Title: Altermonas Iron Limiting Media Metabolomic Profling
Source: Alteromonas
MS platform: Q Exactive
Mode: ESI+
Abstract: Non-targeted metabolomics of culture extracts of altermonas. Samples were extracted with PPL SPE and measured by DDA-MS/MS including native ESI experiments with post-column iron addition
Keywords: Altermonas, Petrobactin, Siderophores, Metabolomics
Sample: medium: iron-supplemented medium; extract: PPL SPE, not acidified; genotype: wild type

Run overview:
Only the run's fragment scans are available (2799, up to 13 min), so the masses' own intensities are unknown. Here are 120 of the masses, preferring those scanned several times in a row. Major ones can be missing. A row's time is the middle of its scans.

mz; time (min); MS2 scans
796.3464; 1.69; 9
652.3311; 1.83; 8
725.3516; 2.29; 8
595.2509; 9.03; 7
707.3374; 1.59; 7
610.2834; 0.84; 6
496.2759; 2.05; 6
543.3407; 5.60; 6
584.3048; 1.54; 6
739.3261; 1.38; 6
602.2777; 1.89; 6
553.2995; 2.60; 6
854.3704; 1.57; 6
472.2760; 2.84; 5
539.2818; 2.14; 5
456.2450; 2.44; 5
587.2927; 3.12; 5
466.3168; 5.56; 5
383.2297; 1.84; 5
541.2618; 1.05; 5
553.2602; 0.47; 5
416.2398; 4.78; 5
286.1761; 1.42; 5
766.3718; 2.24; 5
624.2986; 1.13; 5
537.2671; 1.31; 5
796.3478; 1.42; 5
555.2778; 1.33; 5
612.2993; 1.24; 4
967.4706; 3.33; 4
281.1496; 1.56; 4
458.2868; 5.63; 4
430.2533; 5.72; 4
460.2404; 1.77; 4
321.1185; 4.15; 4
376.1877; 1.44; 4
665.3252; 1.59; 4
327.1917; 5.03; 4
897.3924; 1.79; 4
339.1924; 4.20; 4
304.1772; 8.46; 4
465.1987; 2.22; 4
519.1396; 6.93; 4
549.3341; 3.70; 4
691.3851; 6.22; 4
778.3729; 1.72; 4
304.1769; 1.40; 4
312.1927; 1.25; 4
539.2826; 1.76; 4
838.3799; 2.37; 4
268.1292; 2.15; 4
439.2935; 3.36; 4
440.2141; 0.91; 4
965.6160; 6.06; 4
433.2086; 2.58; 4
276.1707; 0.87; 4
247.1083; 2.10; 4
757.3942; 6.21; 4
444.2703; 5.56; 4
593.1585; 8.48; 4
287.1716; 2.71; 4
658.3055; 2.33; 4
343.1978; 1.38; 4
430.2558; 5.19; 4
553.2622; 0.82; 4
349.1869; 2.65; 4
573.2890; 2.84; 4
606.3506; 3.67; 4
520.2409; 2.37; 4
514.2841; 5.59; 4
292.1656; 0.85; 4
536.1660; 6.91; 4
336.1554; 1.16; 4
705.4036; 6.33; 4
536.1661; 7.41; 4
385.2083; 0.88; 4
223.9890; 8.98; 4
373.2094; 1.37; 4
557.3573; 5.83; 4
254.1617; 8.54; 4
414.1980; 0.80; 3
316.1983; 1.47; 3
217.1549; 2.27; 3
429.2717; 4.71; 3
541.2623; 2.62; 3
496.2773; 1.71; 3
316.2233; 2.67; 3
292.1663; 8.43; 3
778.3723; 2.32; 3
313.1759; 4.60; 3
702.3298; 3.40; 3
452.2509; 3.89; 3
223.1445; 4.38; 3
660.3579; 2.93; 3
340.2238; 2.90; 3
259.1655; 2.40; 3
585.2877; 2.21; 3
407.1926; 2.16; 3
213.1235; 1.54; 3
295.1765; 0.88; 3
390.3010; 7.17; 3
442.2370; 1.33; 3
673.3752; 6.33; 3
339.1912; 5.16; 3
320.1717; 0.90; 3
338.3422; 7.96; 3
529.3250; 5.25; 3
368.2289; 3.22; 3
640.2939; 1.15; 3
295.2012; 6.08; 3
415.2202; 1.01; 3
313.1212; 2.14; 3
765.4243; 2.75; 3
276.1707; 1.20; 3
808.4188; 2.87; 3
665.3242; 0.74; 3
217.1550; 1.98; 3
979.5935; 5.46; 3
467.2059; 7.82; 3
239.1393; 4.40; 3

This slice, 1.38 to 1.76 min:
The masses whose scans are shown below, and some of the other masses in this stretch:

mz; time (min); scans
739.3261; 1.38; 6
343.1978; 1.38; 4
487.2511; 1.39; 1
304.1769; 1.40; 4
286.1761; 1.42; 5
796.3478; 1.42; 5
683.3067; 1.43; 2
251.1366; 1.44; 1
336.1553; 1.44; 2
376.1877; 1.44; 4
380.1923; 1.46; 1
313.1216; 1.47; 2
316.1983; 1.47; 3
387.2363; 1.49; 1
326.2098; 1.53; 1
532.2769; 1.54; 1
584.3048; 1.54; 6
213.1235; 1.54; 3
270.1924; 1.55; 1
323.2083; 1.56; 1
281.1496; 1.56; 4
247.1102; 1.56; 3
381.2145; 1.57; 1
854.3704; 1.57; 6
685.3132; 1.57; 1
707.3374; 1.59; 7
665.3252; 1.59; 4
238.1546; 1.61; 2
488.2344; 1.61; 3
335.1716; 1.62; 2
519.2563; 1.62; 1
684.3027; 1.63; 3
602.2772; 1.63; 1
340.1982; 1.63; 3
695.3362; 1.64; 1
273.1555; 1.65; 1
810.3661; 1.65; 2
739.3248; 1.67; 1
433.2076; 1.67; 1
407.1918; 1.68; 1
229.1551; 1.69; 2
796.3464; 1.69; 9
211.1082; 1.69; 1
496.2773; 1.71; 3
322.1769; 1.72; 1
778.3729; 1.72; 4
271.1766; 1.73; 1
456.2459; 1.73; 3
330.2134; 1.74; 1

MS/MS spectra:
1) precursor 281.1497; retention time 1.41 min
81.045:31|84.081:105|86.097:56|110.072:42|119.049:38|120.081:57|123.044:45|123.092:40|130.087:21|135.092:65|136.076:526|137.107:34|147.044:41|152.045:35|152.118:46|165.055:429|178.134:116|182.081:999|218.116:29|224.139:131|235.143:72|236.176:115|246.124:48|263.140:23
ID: C14H21N2O4+; most likely C14H20N2O4 as [M+H]+. No structure assigned.
Fragment ions: 84.081 = C5H10N+ | 86.097 = C5H12N+ | 120.081 = C8H10N+ | 123.044 = C7H7O2+ | 135.092 = C8H11N2+ | 136.076 = C8H10NO+ | 147.044 = C9H7O2+ | 165.055 = C9H9O3+ | 182.081 = C9H12NO3+ (C5H9NO lost) | 235.143 = C13H19N2O2+ (CH2O2 lost)
Chance of each structure for C14H20N2O4 [M+H]+: 2-(5-aminopentanoylamino)-3-(4-hydroxyphenyl)propanoic acid, NCCCCC(=O)NC(Cc1ccc(O)cc1)C(=O)O: 0.07 | Val-Tyr, CC(C)C(N)C(=O)NC(Cc1ccc(O)cc1)C(=O)O: 0.06 | other: 0.87

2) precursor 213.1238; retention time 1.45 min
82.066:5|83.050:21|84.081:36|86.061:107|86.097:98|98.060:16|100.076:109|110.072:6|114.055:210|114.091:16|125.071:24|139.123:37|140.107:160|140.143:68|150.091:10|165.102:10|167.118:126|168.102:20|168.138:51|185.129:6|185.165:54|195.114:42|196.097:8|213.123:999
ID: The ion is C10H17N2O3+.
Fragment ions: 83.050 = C5H7O+ | 84.081 = C5H10N+ | 86.061 = C4H8NO+ | 86.097 = C5H12N+ | 98.060 = C5H8NO+ | 100.076 = C5H10NO+ | 114.055 = C5H8NO2+ (C5H9NO lost) | 114.091 = C6H12NO+ (C4H5NO2 lost) | 125.071 = C6H9N2O+ (C4H8O2 lost) | 139.123 = C8H15N2+ (C2H2O3 lost) | 140.107 = C8H14NO+ (C2H3NO2 lost) | 150.091 = C9H12NO+ (CH5NO2 lost) | 165.102 = C9H13N2O+ (CH4O2 lost) | 167.118 = C9H15N2O+ (CH2O2 lost) | 168.102 = C9H14NO2+ (CH3NO lost) | 195.114 = C10H15N2O2+ (H2O lost) | 213.123 = C10H17N2O3+ precursor

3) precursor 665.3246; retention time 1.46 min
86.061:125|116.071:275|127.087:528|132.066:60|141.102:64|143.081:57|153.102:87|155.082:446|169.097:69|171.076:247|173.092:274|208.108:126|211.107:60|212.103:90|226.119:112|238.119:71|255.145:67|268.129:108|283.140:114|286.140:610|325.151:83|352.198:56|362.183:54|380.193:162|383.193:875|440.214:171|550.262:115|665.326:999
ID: C29H45N8O10+; most likely C29H44N8O10 as [M+H]+. No structure assigned. Likely class: Polypeptides.
Fragment ions: 86.061 = C4H8NO+ | 116.071 = C5H10NO2+ | 127.087 = C6H11N2O+ | 132.066 = C5H10NO3+ | 141.102 = C7H13N2O+ | 143.081 = C6H11N2O2+ | 153.102 = C8H13N2O+ | 155.082 = C7H11N2O2+ | 169.097 = C8H13N2O2+ | 171.076 = C7H11N2O3+ | 173.092 = C7H13N2O3+ | 208.108 = C10H14N3O2+ | 211.107 = C10H15N2O3+ | 212.103 = C9H14N3O3+ | 226.119 = C10H16N3O3+ | 238.119 = C11H16N3O3+ | 440.214 = C19H30N5O7+ | 665.326 = C29H45N8O10+ precursor
Chance of each structure for C29H44N8O10 [M+H]+: CC(NC(=O)C1CCCN1C(=O)CN)C(=O)NCC(=O)N1CCCC1C(=O)N1CC(O)CC1C(=O)NCC(=O)N1CCCC1C(=O)O (in silico): 0.15 | other: 0.85

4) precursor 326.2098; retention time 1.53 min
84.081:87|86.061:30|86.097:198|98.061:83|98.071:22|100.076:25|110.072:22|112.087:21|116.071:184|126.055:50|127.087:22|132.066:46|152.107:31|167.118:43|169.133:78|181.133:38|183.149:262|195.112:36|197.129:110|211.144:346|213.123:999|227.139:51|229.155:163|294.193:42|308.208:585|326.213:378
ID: Tentatively Ile-Pro-Pro, CCC(C)C(N)C(=O)N1CCCC1C(=O)N1CCCC1C(=O)O or a related isomer (C16H27N3O4, [M+H]+). Likely class: Polypeptides.
Fragment ions: 84.081 = C5H10N+ | 86.097 = C5H12N+ | 98.061 = C5H8NO+ | 116.071 = C5H10NO2+ | 126.055 = C6H8NO2+ | 132.066 = C5H10NO3+ | 167.118 = C9H15N2O+ | 169.133 = C9H17N2O+ | 183.149 = C10H19N2O+ | 197.129 = C10H17N2O2+ | 211.144 = C11H19N2O2+ | 213.123 = C10H17N2O3+ | 227.139 = C11H19N2O3+ (C5H9NO lost) | 229.155 = C11H21N2O3+ (C5H7NO lost)
Chance of each structure for C16H27N3O4 [M+H]+: Ile-Pro-Pro, CCC(C)C(N)C(=O)N1CCCC1C(=O)N1CCCC1C(=O)O: 0.23 | Leu-Pro-Pro, CC(C)CC(N)C(=O)N1CCCC1C(=O)N1CCCC1C(=O)O: 0.22 | other: 0.55

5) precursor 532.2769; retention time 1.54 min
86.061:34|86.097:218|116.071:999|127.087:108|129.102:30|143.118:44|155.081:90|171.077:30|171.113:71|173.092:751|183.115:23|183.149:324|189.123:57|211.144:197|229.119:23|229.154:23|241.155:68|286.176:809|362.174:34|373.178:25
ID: Tentative composition C26H38N5O7+.
Fragment ions: 86.097 = C5H12N+ | 116.071 = C5H10NO2+ | 127.087 = C6H11N2O+ | 143.118 = C7H15N2O+ | 155.081 = C7H11N2O2+ | 171.113 = C8H15N2O2+ | 173.092 = C7H13N2O3+ | 183.149 = C10H19N2O+ | 189.123 = C8H17N2O3+ | 211.144 = C11H19N2O2+ | 241.155 = C12H21N2O3+ | 286.176 = C13H24N3O4+

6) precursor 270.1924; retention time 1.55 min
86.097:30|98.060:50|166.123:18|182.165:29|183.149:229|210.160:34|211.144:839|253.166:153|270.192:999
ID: Tentatively cyclo(L-Leu-Arg), CC(C)CC1NC(=O)C(CCCNC(=N)N)NC1=O or a related isomer (C12H23N5O2, [M+H]+).
Fragment ions: 98.060 = C5H8NO+ | 183.149 = C10H19N2O+ (C2H5N3O lost) | 211.144 = C11H19N2O2+ (CH5N3 lost) | 253.166 = C12H21N4O2+ (NH3 lost) | 270.192 = C12H24N5O2+ precursor
Chance of each structure for C12H23N5O2 [M+H]+: cyclo(L-Leu-Arg), CC(C)CC1NC(=O)C(CCCNC(=N)N)NC1=O: 0.36 | CCC(C)C1NC(=O)C(CCCNC(=N)N)NC1=O (in silico): 0.08 | other: 0.56

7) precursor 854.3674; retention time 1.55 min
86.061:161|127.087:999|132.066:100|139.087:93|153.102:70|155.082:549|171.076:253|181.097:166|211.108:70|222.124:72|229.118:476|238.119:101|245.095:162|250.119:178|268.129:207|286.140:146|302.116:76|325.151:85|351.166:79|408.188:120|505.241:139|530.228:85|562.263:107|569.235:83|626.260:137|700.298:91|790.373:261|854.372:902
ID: Tentatively CSCCC(NC(=O)C1CC(O)CN1C(=O)CNC(=O)C1CCCN1C(=O)C1CC(O)CN1)C(=O)NCC(=O)N1CC(O)CC1C(=O)N1CCCC1C(=O)NCC(=O)O or a related isomer (C36H55N9O13S, [M+H]+).
Fragment ions: 86.061 = C4H8NO+ | 127.087 = C6H11N2O+ | 132.066 = C5H10NO3+ | 139.087 = C7H11N2O+ | 153.102 = C8H13N2O+ | 155.082 = C7H11N2O2+ | 171.076 = C7H11N2O3+ | 854.372 = C36H56N9O13S+ precursor

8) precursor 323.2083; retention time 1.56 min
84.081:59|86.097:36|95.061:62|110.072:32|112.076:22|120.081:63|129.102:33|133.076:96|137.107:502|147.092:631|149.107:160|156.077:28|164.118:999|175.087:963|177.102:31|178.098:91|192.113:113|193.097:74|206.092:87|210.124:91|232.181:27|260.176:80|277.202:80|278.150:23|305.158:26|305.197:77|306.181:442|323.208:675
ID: C16H27N4O3+; most likely C16H26N4O3 as [M+H]+. No structure assigned.
Fragment ions: 84.081 = C5H10N+ | 95.061 = C5H7N2+ | 120.081 = C8H10N+ | 133.076 = C8H9N2+ | 137.107 = C8H13N2+ | 147.092 = C9H11N2+ | 149.107 = C9H13N2+ | 164.118 = C9H14N3+ | 175.087 = C10H11N2O+ | 178.098 = C9H12N3O+ | 192.113 = C10H14N3O+ | 193.097 = C10H13N2O2+ | 206.092 = C10H12N3O2+ | 210.124 = C10H16N3O2+ | 260.176 = C15H22N3O+ (CH5NO2 lost) | 277.202 = C15H25N4O+ (CH2O2 lost) | 305.197 = C16H25N4O2+ (H2O lost) | 306.181 = C16H24N3O3+ (NH3 lost) | 323.208 = C16H27N4O3+ precursor

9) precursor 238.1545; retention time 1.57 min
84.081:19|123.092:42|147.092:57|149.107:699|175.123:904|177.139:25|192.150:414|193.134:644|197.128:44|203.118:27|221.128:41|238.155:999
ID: C12H20N3O2+; most likely C12H19N3O2 as [M+H]+. No structure assigned. Likely class: Carboxylic acids and derivatives.
Fragment ions: 123.092 = C7H11N2+ | 147.092 = C9H11N2+ (C3H9NO2 lost) | 149.107 = C9H13N2+ (C3H7NO2 lost) | 175.123 = C11H15N2+ (CH5NO2 lost) | 192.150 = C11H18N3+ (CH2O2 lost) | 193.134 = C11H17N2O+ (CH3NO lost) | 197.128 = C10H17N2O2+ (C2H3N lost) | 221.128 = C12H17N2O2+ (NH3 lost) | 238.155 = C12H20N3O2+ precursor

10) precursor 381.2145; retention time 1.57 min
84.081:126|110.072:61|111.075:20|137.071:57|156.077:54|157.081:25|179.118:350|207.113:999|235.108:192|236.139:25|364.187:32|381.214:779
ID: C18H29N4O5+; most likely C18H28N4O5 as [M+H]+. No structure assigned. Likely class: Carboxylic acids and derivatives.
Fragment ions: 84.081 = C5H10N+ | 110.072 = C5H8N3+ | 137.071 = C7H9N2O+ | 156.077 = C6H10N3O2+ | 179.118 = C10H15N2O+ | 207.113 = C11H15N2O2+ | 235.108 = C12H15N2O3+ | 381.214 = C18H29N4O5+ precursor

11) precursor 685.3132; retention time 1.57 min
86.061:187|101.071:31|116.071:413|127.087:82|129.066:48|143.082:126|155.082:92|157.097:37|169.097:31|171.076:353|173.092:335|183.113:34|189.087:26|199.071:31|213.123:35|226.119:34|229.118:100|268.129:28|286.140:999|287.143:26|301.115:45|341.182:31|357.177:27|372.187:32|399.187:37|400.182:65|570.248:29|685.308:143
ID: Small ions: 173.092 C7H13N2O3+, 171.076 C7H11N2O3+, 143.082 C6H11N2O2+, 116.071 C5H10NO2+, 86.061 C4H8NO+. Formula candidates: C27H49N4O16+ 0.10.

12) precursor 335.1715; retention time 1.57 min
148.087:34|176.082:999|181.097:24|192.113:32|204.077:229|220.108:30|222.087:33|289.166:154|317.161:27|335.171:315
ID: The ion is C16H23N4O4+.
Fragment ions: 176.082 = C9H10N3O+ | 204.077 = C10H10N3O2+ | 289.166 = C15H21N4O2+ (CH2O2 lost) | 335.171 = C16H23N4O4+ precursor

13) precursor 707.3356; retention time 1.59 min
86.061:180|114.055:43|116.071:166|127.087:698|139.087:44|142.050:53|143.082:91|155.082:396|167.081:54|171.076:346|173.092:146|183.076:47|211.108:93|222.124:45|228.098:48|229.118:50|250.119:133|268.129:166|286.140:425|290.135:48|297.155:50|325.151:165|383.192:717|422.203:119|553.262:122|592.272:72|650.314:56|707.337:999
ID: C31H47N8O11+; most likely C31H46N8O11 as [M+H]+. No structure assigned. Likely class: Polypeptides.
Fragment ions: 86.061 = C4H8NO+ | 114.055 = C5H8NO2+ | 116.071 = C5H10NO2+ | 127.087 = C6H11N2O+ | 139.087 = C7H11N2O+ | 142.050 = C6H8NO3+ | 143.082 = C6H11N2O2+ | 155.082 = C7H11N2O2+ | 167.081 = C8H11N2O2+ | 171.076 = C7H11N2O3+ | 173.092 = C7H13N2O3+ | 183.076 = C8H11N2O3+ | 211.108 = C10H15N2O3+ | 222.124 = C11H16N3O2+ | 228.098 = C9H14N3O4+ | 229.118 = C10H17N2O4+ | 250.119 = C12H16N3O3+ | 268.129 = C12H18N3O4+ | 286.140 = C12H20N3O5+ | 553.262 = C24H37N6O9+ | 650.314 = C29H44N7O10+ (C2H3NO lost) | 707.337 = C31H47N8O11+ precursor
Chance of each structure for C31H46N8O11 [M+H]+: NCC(=O)N1CCCC1C(=O)N1CC(O)CC1C(=O)NCC(=O)N1CCCC1C(=O)N1CC(O)CC1C(=O)NCC(=O)N1CCCC1C(=O)O (in silico): 0.11 | other: 0.89

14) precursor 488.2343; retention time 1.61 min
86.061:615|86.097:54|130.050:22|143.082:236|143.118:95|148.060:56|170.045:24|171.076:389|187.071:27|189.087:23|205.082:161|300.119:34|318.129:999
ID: Tentatively CC(C)CC(NC(=O)CN)C(=O)N1CC(O)CC1C(=O)NCC(=O)NC(CCC(=O)O)C(=O)O or a related isomer (C20H33N5O9, [M+H]+).
Fragment ions: 86.061 = C4H8NO+ | 86.097 = C5H12N+ | 143.082 = C6H11N2O2+ | 143.118 = C7H15N2O+ | 148.060 = C5H10NO4+ | 171.076 = C7H11N2O3+ | 205.082 = C7H13N2O5+ | 318.129 = C12H20N3O7+
Chance of each structure for C20H33N5O9 [M+H]+: CC(C)CC(NC(=O)CN)C(=O)N1CC(O)CC1C(=O)NCC(=O)NC(CCC(=O)O)C(=O)O: 0.41 | CCC(C)C(NC(=O)CN)C(=O)N1CC(O)CC1C(=O)NCC(=O)NC(CCC(=O)O)C(=O)O (in silico): 0.04 | other: 0.55

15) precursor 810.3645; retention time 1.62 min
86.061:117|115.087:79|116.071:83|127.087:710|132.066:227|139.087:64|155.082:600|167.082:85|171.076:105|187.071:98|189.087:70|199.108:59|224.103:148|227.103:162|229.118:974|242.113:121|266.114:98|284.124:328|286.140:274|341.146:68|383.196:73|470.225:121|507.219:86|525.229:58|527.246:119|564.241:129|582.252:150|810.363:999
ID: Tentative composition C34H52N9O14+.
Fragment ions: 86.061 = C4H8NO+ | 115.087 = C5H11N2O+ | 116.071 = C5H10NO2+ | 127.087 = C6H11N2O+ | 132.066 = C5H10NO3+ | 139.087 = C7H11N2O+ | 155.082 = C7H11N2O2+ | 167.082 = C8H11N2O2+ | 171.076 = C7H11N2O3+ | 187.071 = C7H11N2O4+ | 189.087 = C7H13N2O4+ | 199.108 = C9H15N2O3+ | 224.103 = C10H14N3O3+ | 227.103 = C10H15N2O4+ | 229.118 = C10H17N2O4+ | 242.113 = C10H16N3O4+ | 286.140 = C12H20N3O5+ | 810.363 = C34H52N9O14+ precursor

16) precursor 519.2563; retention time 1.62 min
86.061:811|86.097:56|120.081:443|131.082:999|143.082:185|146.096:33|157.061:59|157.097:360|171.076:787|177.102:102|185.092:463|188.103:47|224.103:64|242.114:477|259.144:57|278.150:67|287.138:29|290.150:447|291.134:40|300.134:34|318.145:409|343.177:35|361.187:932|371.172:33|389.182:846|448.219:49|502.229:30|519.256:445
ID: C24H35N6O7+; most likely C24H34N6O7 as [M+H]+. No structure assigned.
Fragment ions: 86.061 = C4H8NO+ | 86.097 = C5H12N+ | 120.081 = C8H10N+ | 131.082 = C5H11N2O2+ | 143.082 = C6H11N2O2+ | 157.061 = C6H9N2O3+ | 157.097 = C7H13N2O2+ | 171.076 = C7H11N2O3+ | 177.102 = C10H13N2O+ | 185.092 = C8H13N2O3+ | 188.103 = C7H14N3O3+ | 224.103 = C10H14N3O3+ | 242.114 = C10H16N3O4+ | 259.144 = C15H19N2O2+ | 278.150 = C14H20N3O3+ | 290.150 = C15H20N3O3+ | 291.134 = C15H19N2O4+ | 318.145 = C16H20N3O4+ | 361.187 = C18H25N4O4+ | 389.182 = C19H25N4O5+ | 448.219 = C21H30N5O6+ (C3H5NO lost) | 519.256 = C24H35N6O7+ precursor

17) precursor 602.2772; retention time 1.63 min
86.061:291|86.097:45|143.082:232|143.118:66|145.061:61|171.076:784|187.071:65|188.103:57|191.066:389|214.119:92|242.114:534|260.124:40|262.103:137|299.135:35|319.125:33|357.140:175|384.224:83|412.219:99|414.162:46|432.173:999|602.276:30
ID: C24H40N7O11+; most likely C24H39N7O11 as [M+H]+. No structure assigned.
Fragment ions: 86.061 = C4H8NO+ | 86.097 = C5H12N+ | 143.082 = C6H11N2O2+ | 143.118 = C7H15N2O+ | 145.061 = C5H9N2O3+ | 171.076 = C7H11N2O3+ | 187.071 = C7H11N2O4+ | 188.103 = C7H14N3O3+ | 191.066 = C6H11N2O5+ | 214.119 = C9H16N3O3+ | 242.114 = C10H16N3O4+ | 262.103 = C9H16N3O6+ | 414.162 = C16H24N5O8+ | 432.173 = C16H26N5O9+ | 602.276 = C24H40N7O11+ precursor

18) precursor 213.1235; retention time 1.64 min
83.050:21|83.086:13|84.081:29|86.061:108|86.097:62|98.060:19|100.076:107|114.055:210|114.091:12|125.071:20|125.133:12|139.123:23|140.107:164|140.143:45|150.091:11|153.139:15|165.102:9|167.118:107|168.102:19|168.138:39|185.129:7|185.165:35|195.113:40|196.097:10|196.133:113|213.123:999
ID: The ion is C10H17N2O3+.
Fragment ions: 83.050 = C5H7O+ | 83.086 = C6H11+ | 84.081 = C5H10N+ | 86.061 = C4H8NO+ | 86.097 = C5H12N+ | 98.060 = C5H8NO+ | 100.076 = C5H10NO+ | 114.055 = C5H8NO2+ (C5H9NO lost) | 114.091 = C6H12NO+ (C4H5NO2 lost) | 125.071 = C6H9N2O+ (C4H8O2 lost) | 125.133 = C9H17+ (CN2O3 lost) | 139.123 = C8H15N2+ (C2H2O3 lost) | 140.107 = C8H14NO+ (C2H3NO2 lost) | 150.091 = C9H12NO+ (CH5NO2 lost) | 165.102 = C9H13N2O+ (CH4O2 lost) | 167.118 = C9H15N2O+ (CH2O2 lost) | 168.102 = C9H14NO2+ (CH3NO lost) | 195.113 = C10H15N2O2+ (H2O lost) | 196.097 = C10H14NO3+ (NH3 lost) | 213.123 = C10H17N2O3+ precursor

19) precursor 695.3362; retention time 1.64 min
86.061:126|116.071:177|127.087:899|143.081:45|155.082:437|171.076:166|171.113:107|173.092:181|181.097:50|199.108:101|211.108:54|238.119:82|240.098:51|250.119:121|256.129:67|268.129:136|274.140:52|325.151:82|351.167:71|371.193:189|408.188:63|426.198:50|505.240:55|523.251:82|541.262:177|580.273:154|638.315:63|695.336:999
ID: Small ions: 173.092 C7H13N2O3+, 171.076 C7H11N2O3+, 127.087 C6H11N2O+, 116.071 C5H10NO2+, 86.061 C4H8NO+. Formula candidates: C29H51N4O15+ 0.09.

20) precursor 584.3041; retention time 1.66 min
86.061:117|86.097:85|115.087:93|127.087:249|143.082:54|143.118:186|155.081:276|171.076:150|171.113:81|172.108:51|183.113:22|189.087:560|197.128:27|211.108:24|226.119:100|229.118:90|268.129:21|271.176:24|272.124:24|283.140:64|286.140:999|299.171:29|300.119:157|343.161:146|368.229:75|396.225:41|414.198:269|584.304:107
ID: Tentative composition C25H42N7O9+.
Fragment ions: 86.061 = C4H8NO+ | 86.097 = C5H12N+ | 115.087 = C5H11N2O+ | 127.087 = C6H11N2O+ | 143.082 = C6H11N2O2+ | 143.118 = C7H15N2O+ | 155.081 = C7H11N2O2+ | 171.076 = C7H11N2O3+ | 171.113 = C8H15N2O2+ | 172.108 = C7H14N3O2+ | 189.087 = C7H13N2O4+ | 226.119 = C10H16N3O3+ | 229.118 = C10H17N2O4+ | 286.140 = C12H20N3O5+ | 343.161 = C14H23N4O6+ | 414.198 = C17H28N5O7+ | 584.304 = C25H42N7O9+ precursor

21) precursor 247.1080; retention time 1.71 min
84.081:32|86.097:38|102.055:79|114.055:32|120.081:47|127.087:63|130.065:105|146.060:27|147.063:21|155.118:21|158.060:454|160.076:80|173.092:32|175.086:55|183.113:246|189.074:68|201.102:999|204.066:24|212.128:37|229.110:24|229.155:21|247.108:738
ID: C13H15N2O3+; most likely C13H14N2O3 as [M+H]+. No structure assigned. Likely class: Carboxylic acids and derivatives.
Fragment ions: 102.055 = C4H8NO2+ | 120.081 = C8H10N+ | 127.087 = C6H11N2O+ | 130.065 = C9H8N+ | 158.060 = C10H8NO+ (C3H7NO2 lost) | 160.076 = C10H10NO+ (C3H5NO2 lost) | 175.086 = C10H11N2O+ (C3H4O2 lost) | 201.102 = C12H13N2O+ (CH2O2 lost) | 247.108 = C13H15N2O3+ precursor

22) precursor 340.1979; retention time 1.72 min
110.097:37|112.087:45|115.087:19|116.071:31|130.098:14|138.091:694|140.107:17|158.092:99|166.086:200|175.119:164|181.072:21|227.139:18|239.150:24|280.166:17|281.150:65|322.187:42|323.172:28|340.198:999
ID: C15H26N5O4+; most likely C15H25N5O4 as [M+H]+. No structure assigned.
Fragment ions: 110.097 = C7H12N+ | 112.087 = C5H10N3+ | 116.071 = C5H10NO2+ | 138.091 = C8H12NO+ | 158.092 = C6H12N3O2+ | 166.086 = C9H12NO2+ | 175.119 = C6H15N4O2+ | 281.150 = C14H21N2O4+ (CH5N3 lost) | 322.187 = C15H24N5O3+ (H2O lost) | 340.198 = C15H26N5O4+ precursor

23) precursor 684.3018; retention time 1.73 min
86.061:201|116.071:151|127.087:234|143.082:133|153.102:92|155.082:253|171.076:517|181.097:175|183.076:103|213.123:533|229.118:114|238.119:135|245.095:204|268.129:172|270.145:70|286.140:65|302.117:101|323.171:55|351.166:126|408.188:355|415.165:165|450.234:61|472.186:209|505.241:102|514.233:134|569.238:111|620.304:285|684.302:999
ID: C29H46N7O10S+; most likely C29H45N7O10S as [M+H]+. No structure assigned.
Fragment ions: 86.061 = C4H8NO+ | 116.071 = C5H10NO2+ | 127.087 = C6H11N2O+ | 143.082 = C6H11N2O2+ | 153.102 = C8H13N2O+ | 155.082 = C7H11N2O2+ | 171.076 = C7H11N2O3+ | 181.097 = C9H13N2O2+ | 183.076 = C8H11N2O3+ | 213.123 = C10H17N2O3+ | 229.118 = C10H17N2O4+ | 238.119 = C11H16N3O3+ | 620.304 = C28H42N7O9+ (CH4OS lost) | 684.302 = C29H46N7O10S+ precursor

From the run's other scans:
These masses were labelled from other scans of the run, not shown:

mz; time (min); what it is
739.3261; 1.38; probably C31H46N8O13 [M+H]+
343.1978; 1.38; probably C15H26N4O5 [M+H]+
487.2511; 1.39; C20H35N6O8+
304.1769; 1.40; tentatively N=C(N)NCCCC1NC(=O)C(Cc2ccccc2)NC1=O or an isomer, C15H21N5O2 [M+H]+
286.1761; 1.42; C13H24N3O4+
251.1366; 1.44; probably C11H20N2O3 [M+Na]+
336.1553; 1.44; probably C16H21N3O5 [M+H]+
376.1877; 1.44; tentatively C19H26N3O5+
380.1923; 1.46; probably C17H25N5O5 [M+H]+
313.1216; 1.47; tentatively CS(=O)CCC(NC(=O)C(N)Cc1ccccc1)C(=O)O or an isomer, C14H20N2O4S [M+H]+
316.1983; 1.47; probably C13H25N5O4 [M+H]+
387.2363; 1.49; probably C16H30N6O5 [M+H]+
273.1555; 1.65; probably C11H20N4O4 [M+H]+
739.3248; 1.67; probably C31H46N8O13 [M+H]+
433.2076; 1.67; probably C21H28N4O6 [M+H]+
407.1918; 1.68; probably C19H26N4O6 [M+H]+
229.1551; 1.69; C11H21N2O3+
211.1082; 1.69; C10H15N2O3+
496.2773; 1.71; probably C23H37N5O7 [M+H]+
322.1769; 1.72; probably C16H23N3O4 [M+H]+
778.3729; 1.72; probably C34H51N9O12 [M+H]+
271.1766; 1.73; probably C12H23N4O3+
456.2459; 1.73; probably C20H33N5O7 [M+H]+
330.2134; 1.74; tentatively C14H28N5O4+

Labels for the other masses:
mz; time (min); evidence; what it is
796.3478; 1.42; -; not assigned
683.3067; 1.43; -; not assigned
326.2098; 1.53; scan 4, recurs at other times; tentatively Ile-Pro-Pro or an isomer, C16H27N3O4 [M+H]+ (perhaps background, or a peak's tail)
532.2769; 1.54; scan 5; tentatively C26H38N5O7+
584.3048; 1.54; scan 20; tentatively C25H42N7O9+
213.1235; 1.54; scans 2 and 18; C10H17N2O3+
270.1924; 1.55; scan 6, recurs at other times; tentatively cyclo(L-Leu-Arg) or an isomer, C12H23N5O2 [M+H]+ (perhaps background, or a peak's tail)
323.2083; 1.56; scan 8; probably C16H26N4O3 [M+H]+
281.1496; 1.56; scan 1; probably C14H20N2O4 [M+H]+
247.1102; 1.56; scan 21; probably C13H14N2O3 [M+H]+
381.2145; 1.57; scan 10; probably C18H28N4O5 [M+H]+
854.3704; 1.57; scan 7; tentatively CSCCC(NC(=O)C1CC(O)CN1C(=O)CNC(=O)C1CCCN1C(=O)C1CC(O)CN1)C(=O)NCC(=O)N1CC(O)CC1C(=O)N1CCCC1C(=O)NCC(=O)O or an isomer, C36H55N9O13S [M+H]+
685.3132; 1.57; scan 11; not assigned
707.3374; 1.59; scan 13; probably C31H46N8O11 [M+H]+
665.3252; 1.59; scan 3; probably C29H44N8O10 [M+H]+
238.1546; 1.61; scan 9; probably C12H19N3O2 [M+H]+
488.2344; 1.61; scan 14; tentatively CC(C)CC(NC(=O)CN)C(=O)N1CC(O)CC1C(=O)NCC(=O)NC(CCC(=O)O)C(=O)O or an isomer, C20H33N5O9 [M+H]+
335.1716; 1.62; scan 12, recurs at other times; C16H23N4O4+ (perhaps background, or a peak's tail)
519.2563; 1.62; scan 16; probably C24H34N6O7 [M+H]+
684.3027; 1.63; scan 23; probably C29H45N7O10S [M+H]+
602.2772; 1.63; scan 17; probably C24H39N7O11 [M+H]+
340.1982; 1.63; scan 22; probably C15H25N5O4 [M+H]+
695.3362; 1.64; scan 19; not assigned
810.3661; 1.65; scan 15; tentatively C34H52N9O14+
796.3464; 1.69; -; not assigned